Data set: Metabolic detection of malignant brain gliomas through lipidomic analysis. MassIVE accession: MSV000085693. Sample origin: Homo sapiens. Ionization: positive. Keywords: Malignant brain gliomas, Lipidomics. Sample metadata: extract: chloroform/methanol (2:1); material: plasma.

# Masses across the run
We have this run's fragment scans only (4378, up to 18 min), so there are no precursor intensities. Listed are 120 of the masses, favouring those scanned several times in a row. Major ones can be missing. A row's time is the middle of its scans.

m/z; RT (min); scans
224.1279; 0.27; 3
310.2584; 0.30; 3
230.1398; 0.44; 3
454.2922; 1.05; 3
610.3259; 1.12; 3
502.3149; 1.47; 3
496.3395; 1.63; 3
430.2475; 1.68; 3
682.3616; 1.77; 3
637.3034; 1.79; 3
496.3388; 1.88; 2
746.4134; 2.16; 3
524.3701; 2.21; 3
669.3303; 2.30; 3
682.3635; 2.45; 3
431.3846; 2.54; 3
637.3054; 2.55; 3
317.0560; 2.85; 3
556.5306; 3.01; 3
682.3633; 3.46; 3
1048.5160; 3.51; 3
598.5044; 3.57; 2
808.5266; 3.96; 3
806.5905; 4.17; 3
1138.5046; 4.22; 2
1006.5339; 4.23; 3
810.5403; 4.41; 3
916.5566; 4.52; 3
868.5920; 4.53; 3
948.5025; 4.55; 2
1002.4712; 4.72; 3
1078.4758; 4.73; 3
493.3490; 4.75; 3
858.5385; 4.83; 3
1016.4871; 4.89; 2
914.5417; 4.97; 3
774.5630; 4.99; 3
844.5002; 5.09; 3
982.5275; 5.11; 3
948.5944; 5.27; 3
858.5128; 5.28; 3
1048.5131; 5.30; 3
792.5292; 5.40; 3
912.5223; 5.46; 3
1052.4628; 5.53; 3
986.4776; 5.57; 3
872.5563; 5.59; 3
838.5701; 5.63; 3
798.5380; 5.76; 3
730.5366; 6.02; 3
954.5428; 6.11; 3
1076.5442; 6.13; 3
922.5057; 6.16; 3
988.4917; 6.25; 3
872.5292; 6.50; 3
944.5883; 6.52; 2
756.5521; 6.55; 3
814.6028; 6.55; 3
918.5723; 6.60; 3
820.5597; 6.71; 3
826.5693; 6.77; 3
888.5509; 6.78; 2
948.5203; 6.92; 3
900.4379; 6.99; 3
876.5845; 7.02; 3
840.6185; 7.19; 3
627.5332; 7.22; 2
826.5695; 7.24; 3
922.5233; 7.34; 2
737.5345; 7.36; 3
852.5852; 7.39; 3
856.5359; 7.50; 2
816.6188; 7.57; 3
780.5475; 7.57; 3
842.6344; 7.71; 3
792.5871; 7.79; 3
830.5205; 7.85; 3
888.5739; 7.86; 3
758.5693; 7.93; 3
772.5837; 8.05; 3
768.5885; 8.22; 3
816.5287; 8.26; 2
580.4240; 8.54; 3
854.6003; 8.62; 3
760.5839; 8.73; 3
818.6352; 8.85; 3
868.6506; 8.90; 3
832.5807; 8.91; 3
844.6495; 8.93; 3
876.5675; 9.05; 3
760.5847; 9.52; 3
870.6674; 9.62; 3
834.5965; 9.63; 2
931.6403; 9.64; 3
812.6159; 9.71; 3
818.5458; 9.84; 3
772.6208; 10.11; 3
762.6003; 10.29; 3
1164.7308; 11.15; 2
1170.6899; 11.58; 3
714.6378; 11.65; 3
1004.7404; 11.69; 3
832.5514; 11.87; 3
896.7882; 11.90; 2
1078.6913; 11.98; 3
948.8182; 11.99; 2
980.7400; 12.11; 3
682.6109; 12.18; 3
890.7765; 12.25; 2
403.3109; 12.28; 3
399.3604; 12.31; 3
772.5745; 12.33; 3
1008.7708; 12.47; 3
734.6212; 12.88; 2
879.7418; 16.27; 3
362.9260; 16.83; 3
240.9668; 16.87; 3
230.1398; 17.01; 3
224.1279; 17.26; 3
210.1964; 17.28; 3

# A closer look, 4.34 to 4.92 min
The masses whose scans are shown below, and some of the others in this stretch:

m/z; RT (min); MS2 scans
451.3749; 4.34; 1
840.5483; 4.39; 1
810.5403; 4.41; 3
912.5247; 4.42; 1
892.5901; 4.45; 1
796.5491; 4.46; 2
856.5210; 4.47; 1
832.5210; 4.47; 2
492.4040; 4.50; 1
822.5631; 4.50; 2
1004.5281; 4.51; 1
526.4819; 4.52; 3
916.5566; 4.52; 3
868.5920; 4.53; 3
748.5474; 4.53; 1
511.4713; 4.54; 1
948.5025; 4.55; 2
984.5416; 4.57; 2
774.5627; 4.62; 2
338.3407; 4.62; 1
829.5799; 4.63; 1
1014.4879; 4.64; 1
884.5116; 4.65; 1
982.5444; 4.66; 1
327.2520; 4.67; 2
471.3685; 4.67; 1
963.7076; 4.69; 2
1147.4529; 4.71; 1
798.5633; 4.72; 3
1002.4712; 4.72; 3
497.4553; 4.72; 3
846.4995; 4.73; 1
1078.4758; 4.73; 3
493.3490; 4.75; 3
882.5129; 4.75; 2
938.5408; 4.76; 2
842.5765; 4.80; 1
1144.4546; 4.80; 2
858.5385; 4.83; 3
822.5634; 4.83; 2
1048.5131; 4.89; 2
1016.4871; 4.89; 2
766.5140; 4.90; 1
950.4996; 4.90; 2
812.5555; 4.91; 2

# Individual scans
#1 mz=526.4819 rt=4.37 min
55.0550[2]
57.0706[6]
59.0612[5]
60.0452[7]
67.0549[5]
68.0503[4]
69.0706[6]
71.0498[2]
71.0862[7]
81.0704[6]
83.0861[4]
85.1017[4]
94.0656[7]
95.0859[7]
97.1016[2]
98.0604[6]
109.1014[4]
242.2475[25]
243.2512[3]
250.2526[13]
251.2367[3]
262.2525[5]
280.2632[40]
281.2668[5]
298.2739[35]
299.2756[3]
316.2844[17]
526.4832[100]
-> Composition C32H64NO4+; not identified further. (p = 0.95).
Peaks:
- 526.4832: C32H64NO4+ (precursor)
- 316.2844: C18H38NO3+
- 298.2739: C18H36NO2+
- 280.2632: C18H34NO+
- 262.2525: C18H32N+
- 251.2367: C17H31O+
- 250.2526: C17H32N+
- 242.2475: C15H32NO+
- 109.1014: C8H13+
- 98.0604: C5H8NO+
- 97.1016: C7H13+
- 95.0859: C7H11+
- 94.0656: C6H8N+
- 85.1017: C6H13+
- 83.0861: C6H11+
- 81.0704: C6H9+
- 71.0862: C5H11+
- 71.0498: C4H7O+
- 69.0706: C5H9+
- 68.0503: C4H6N+
- 67.0549: C5H7+
- 60.0452: C2H6NO+
- 57.0706: C4H9+
- 55.0550: C4H7+

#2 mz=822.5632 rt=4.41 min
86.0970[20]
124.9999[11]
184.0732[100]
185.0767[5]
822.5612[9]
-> C46H81NO9P+; most likely C46H80NO9P as [M+H]+. No structure assigned. (p = 0.91).
Peaks:
- 822.5612: C46H81NO9P+ (precursor)
- 124.9999: C2H6O4P+
- 86.0970: C5H12N+

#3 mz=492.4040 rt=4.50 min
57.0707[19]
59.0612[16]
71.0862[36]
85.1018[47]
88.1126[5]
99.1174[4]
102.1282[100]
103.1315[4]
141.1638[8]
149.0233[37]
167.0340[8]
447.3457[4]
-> Composition C30H54NO4+; not identified further. (p = 0.97).
Peaks:
- 447.3457: C28H47O4+
- 167.0340: C8H7O4+
- 149.0233: C8H5O3+
- 141.1638: C10H21+
- 99.1174: C7H15+
- 85.1018: C6H13+
- 71.0862: C5H11+
- 57.0707: C4H9+

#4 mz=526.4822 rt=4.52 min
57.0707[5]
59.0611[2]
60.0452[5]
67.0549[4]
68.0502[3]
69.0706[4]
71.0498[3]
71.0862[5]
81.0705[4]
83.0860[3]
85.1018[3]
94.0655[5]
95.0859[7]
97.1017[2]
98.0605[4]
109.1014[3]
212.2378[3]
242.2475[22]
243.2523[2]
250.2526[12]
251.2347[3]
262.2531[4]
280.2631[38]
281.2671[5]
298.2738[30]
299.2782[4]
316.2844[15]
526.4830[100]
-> Composition C32H64NO4+; not identified further. (p = 0.95).
Peaks:
- 526.4830: C32H64NO4+ (precursor)
- 316.2844: C18H38NO3+
- 298.2738: C18H36NO2+
- 280.2631: C18H34NO+
- 262.2531: C18H32N+
- 250.2526: C17H32N+
- 242.2475: C15H32NO+
- 212.2378: C14H30N+
- 109.1014: C8H13+
- 98.0605: C5H8NO+
- 97.1017: C7H13+
- 95.0859: C7H11+
- 94.0655: C6H8N+
- 85.1018: C6H13+
- 83.0860: C6H11+
- 81.0705: C6H9+
- 71.0862: C5H11+
- 71.0498: C4H7O+
- 69.0706: C5H9+
- 68.0502: C4H6N+
- 67.0549: C5H7+
- 60.0452: C2H6NO+
- 57.0707: C4H9+

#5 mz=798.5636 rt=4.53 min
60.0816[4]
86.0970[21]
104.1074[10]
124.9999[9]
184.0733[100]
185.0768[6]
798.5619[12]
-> Lipid PC 36:4;O (C44H80NO9P, [M+H]+); chains and positions are not fixed. (p = 0.95).
Peaks:
- 798.5619: C44H81NO9P+ (precursor)
- 124.9999: C2H6O4P+
- 104.1074: C5H14NO+
- 86.0970: C5H12N+
- 60.0816: C3H10N+

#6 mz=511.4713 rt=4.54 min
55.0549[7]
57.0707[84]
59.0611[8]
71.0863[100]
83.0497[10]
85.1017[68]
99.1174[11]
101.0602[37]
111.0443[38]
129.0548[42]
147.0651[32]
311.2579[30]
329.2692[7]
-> Composition C32H63O4+; not identified further. (p = 0.99).
Peaks:
- 329.2692: C19H37O4+
- 311.2579: C19H35O3+
- 147.0651: C6H11O4+
- 129.0548: C6H9O3+
- 111.0443: C6H7O2+
- 101.0602: C5H9O2+
- 99.1174: C7H15+
- 85.1017: C6H13+
- 83.0497: C5H7O+
- 71.0863: C5H11+
- 57.0707: C4H9+
- 55.0549: C4H7+

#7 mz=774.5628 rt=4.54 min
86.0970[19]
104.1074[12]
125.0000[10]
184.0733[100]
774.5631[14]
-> Composition C42H81NO9P+; not identified further. (p = 0.95).
Peaks:
- 774.5631: C42H81NO9P+ (precursor)
- 125.0000: C2H6O4P+
- 104.1074: C5H14NO+
- 86.0970: C5H12N+

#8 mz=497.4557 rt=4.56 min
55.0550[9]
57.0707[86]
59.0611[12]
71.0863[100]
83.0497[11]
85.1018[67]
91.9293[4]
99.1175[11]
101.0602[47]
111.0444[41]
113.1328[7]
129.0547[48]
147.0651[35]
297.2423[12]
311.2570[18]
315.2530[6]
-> Composition C31H61O4+; not identified further. (p = 0.99).
Peaks:
- 315.2530: C18H35O4+
- 311.2570: C19H35O3+
- 297.2423: C18H33O3+
- 147.0651: C6H11O4+
- 129.0547: C6H9O3+
- 113.1328: C8H17+
- 111.0444: C6H7O2+
- 101.0602: C5H9O2+
- 99.1175: C7H15+
- 85.1018: C6H13+
- 83.0497: C5H7O+
- 71.0863: C5H11+
- 57.0707: C4H9+
- 55.0550: C4H7+

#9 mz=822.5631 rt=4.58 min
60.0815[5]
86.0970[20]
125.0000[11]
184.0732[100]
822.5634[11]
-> C46H81NO9P+; most likely C46H80NO9P as [M+H]+. No structure assigned. (p = 0.91).
Peaks:
- 822.5634: C46H81NO9P+ (precursor)
- 125.0000: C2H6O4P+
- 86.0970: C5H12N+
- 60.0815: C3H10N+

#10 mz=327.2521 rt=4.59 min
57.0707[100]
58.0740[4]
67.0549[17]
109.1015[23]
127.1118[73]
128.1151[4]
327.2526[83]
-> Composition C19H35O4+; not identified further. Possibly formed in the source. (p = 0.99).
Peaks:
- 327.2526: C19H35O4+ (precursor)
- 127.1118: C8H15O+
- 109.1015: C8H13+
- 67.0549: C5H7+
- 57.0707: C4H9+

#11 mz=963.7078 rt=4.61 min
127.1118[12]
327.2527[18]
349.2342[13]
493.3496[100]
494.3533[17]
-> Composition C54H100NaO12+; not identified further. (p = 0.99).
Peaks:
- 349.2342: C19H34NaO4+
- 127.1118: C8H15O+

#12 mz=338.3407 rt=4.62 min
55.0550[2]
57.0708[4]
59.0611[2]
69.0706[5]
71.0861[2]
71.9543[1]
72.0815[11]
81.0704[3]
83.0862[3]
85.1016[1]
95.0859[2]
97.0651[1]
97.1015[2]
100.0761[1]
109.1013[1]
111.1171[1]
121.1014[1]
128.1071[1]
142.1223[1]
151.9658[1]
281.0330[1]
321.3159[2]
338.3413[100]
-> C22H44NO+; most likely C22H43NO as [M+H]+. No structure assigned. (p = 0.73).
Peaks:
- 338.3413: C22H44NO+ (precursor)
- 321.3159: C22H41O+
- 142.1223: C8H16NO+
- 128.1071: C7H14NO+
- 121.1014: C9H13+
- 111.1171: C8H15+
- 109.1013: C8H13+
- 100.0761: C5H10NO+
- 97.1015: C7H13+
- 97.0651: C6H9O+
- 95.0859: C7H11+
- 85.1016: C6H13+
- 83.0862: C6H11+
- 81.0704: C6H9+
- 72.0815: C4H10N+
- 71.0861: C5H11+
- 69.0706: C5H9+
- 57.0708: C4H9+
- 55.0550: C4H7+

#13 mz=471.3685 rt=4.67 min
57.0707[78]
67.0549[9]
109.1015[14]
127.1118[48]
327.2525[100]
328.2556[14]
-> Ion formula probably C27H51O6+.
Peaks:
- 327.2525: C19H35O4+
- 127.1118: C8H15O+
- 109.1015: C8H13+
- 67.0549: C5H7+
- 57.0707: C4H9+

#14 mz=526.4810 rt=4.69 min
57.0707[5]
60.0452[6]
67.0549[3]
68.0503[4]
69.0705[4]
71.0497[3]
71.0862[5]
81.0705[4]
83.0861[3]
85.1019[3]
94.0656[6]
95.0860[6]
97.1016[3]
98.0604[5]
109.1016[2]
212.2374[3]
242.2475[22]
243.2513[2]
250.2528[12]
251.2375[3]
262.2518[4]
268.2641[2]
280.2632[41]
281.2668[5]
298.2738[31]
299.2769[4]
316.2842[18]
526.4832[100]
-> Composition C32H64NO4+; not identified further. (p = 0.95).
Peaks:
- 526.4832: C32H64NO4+ (precursor)
- 316.2842: C18H38NO3+
- 298.2738: C18H36NO2+
- 280.2632: C18H34NO+
- 268.2641: C17H34NO+
- 251.2375: C17H31O+
- 250.2528: C17H32N+
- 242.2475: C15H32NO+
- 212.2374: C14H30N+
- 109.1016: C8H13+
- 98.0604: C5H8NO+
- 97.1016: C7H13+
- 95.0860: C7H11+
- 94.0656: C6H8N+
- 85.1019: C6H13+
- 83.0861: C6H11+
- 81.0705: C6H9+
- 71.0862: C5H11+
- 71.0497: C4H7O+
- 69.0705: C5H9+
- 68.0503: C4H6N+
- 67.0549: C5H7+
- 60.0452: C2H6NO+
- 57.0707: C4H9+

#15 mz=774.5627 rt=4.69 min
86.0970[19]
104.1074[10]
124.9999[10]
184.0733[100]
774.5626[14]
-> Composition C42H81NO9P+; not identified further. (p = 0.95).
Peaks:
- 774.5626: C42H81NO9P+ (precursor)
- 124.9999: C2H6O4P+
- 104.1074: C5H14NO+
- 86.0970: C5H12N+

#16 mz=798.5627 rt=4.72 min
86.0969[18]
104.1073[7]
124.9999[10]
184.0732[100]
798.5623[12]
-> Lipid PC 36:4;O (C44H80NO9P, [M+H]+); chains and positions are not fixed. (p = 0.97).
Peaks:
- 798.5623: C44H81NO9P+ (precursor)
- 124.9999: C2H6O4P+
- 104.1073: C5H14NO+
- 86.0969: C5H12N+

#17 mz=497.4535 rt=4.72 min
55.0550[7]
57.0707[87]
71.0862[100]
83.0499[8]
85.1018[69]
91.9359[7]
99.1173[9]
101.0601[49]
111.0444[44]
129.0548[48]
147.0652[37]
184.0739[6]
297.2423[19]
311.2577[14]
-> Composition C31H61O4+; not identified further. (p = 0.99).
Peaks:
- 311.2577: C19H35O3+
- 297.2423: C18H33O3+
- 147.0652: C6H11O4+
- 129.0548: C6H9O3+
- 111.0444: C6H7O2+
- 101.0601: C5H9O2+
- 99.1173: C7H15+
- 85.1018: C6H13+
- 83.0499: C5H7O+
- 71.0862: C5H11+
- 57.0707: C4H9+
- 55.0550: C4H7+

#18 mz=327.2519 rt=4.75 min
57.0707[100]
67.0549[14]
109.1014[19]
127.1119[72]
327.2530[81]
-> Composition C19H35O4+; not identified further. Possibly formed in the source. (p = 0.99).
Peaks:
- 327.2530: C19H35O4+ (precursor)
- 127.1119: C8H15O+
- 109.1014: C8H13+
- 67.0549: C5H7+
- 57.0707: C4H9+

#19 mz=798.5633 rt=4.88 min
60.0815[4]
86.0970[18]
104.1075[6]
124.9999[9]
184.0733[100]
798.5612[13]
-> Lipid PC 36:4;O (C44H80NO9P, [M+H]+); chains and positions are not fixed. (p = 0.97).
Peaks:
- 798.5612: C44H81NO9P+ (precursor)
- 124.9999: C2H6O4P+
- 104.1075: C5H14NO+
- 86.0970: C5H12N+
- 60.0815: C3H10N+

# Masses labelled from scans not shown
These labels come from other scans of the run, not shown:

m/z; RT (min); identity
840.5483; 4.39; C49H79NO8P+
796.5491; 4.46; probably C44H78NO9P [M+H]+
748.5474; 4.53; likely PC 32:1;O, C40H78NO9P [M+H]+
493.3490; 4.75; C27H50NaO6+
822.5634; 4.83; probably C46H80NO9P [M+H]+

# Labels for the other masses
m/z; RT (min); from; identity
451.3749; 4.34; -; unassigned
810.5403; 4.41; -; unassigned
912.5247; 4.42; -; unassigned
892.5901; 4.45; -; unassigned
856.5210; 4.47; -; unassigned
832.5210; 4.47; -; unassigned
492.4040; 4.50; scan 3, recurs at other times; C30H54NO4+ (perhaps background, or a peak's tail)
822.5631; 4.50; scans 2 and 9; probably C46H80NO9P [M+H]+
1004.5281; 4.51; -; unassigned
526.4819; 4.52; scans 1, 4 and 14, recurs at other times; C32H64NO4+ (perhaps background, or a peak's tail)
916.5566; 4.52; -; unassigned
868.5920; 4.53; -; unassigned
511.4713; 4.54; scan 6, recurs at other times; C32H63O4+ (perhaps background, or a peak's tail)
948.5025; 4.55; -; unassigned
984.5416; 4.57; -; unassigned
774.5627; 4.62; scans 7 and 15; C42H81NO9P+
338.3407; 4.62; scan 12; probably C22H43NO [M+H]+
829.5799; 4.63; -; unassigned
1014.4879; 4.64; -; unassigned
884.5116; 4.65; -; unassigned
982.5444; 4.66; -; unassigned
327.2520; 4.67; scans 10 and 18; C19H35O4+
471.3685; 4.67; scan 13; tentatively C27H51O6+
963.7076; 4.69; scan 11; C54H100NaO12+
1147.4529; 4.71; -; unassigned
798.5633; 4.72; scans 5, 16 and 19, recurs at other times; PC 36:4;O, C44H80NO9P [M+H]+ (perhaps background, or a peak's tail)
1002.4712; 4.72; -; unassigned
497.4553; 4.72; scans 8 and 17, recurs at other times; C31H61O4+ (perhaps background, or a peak's tail)
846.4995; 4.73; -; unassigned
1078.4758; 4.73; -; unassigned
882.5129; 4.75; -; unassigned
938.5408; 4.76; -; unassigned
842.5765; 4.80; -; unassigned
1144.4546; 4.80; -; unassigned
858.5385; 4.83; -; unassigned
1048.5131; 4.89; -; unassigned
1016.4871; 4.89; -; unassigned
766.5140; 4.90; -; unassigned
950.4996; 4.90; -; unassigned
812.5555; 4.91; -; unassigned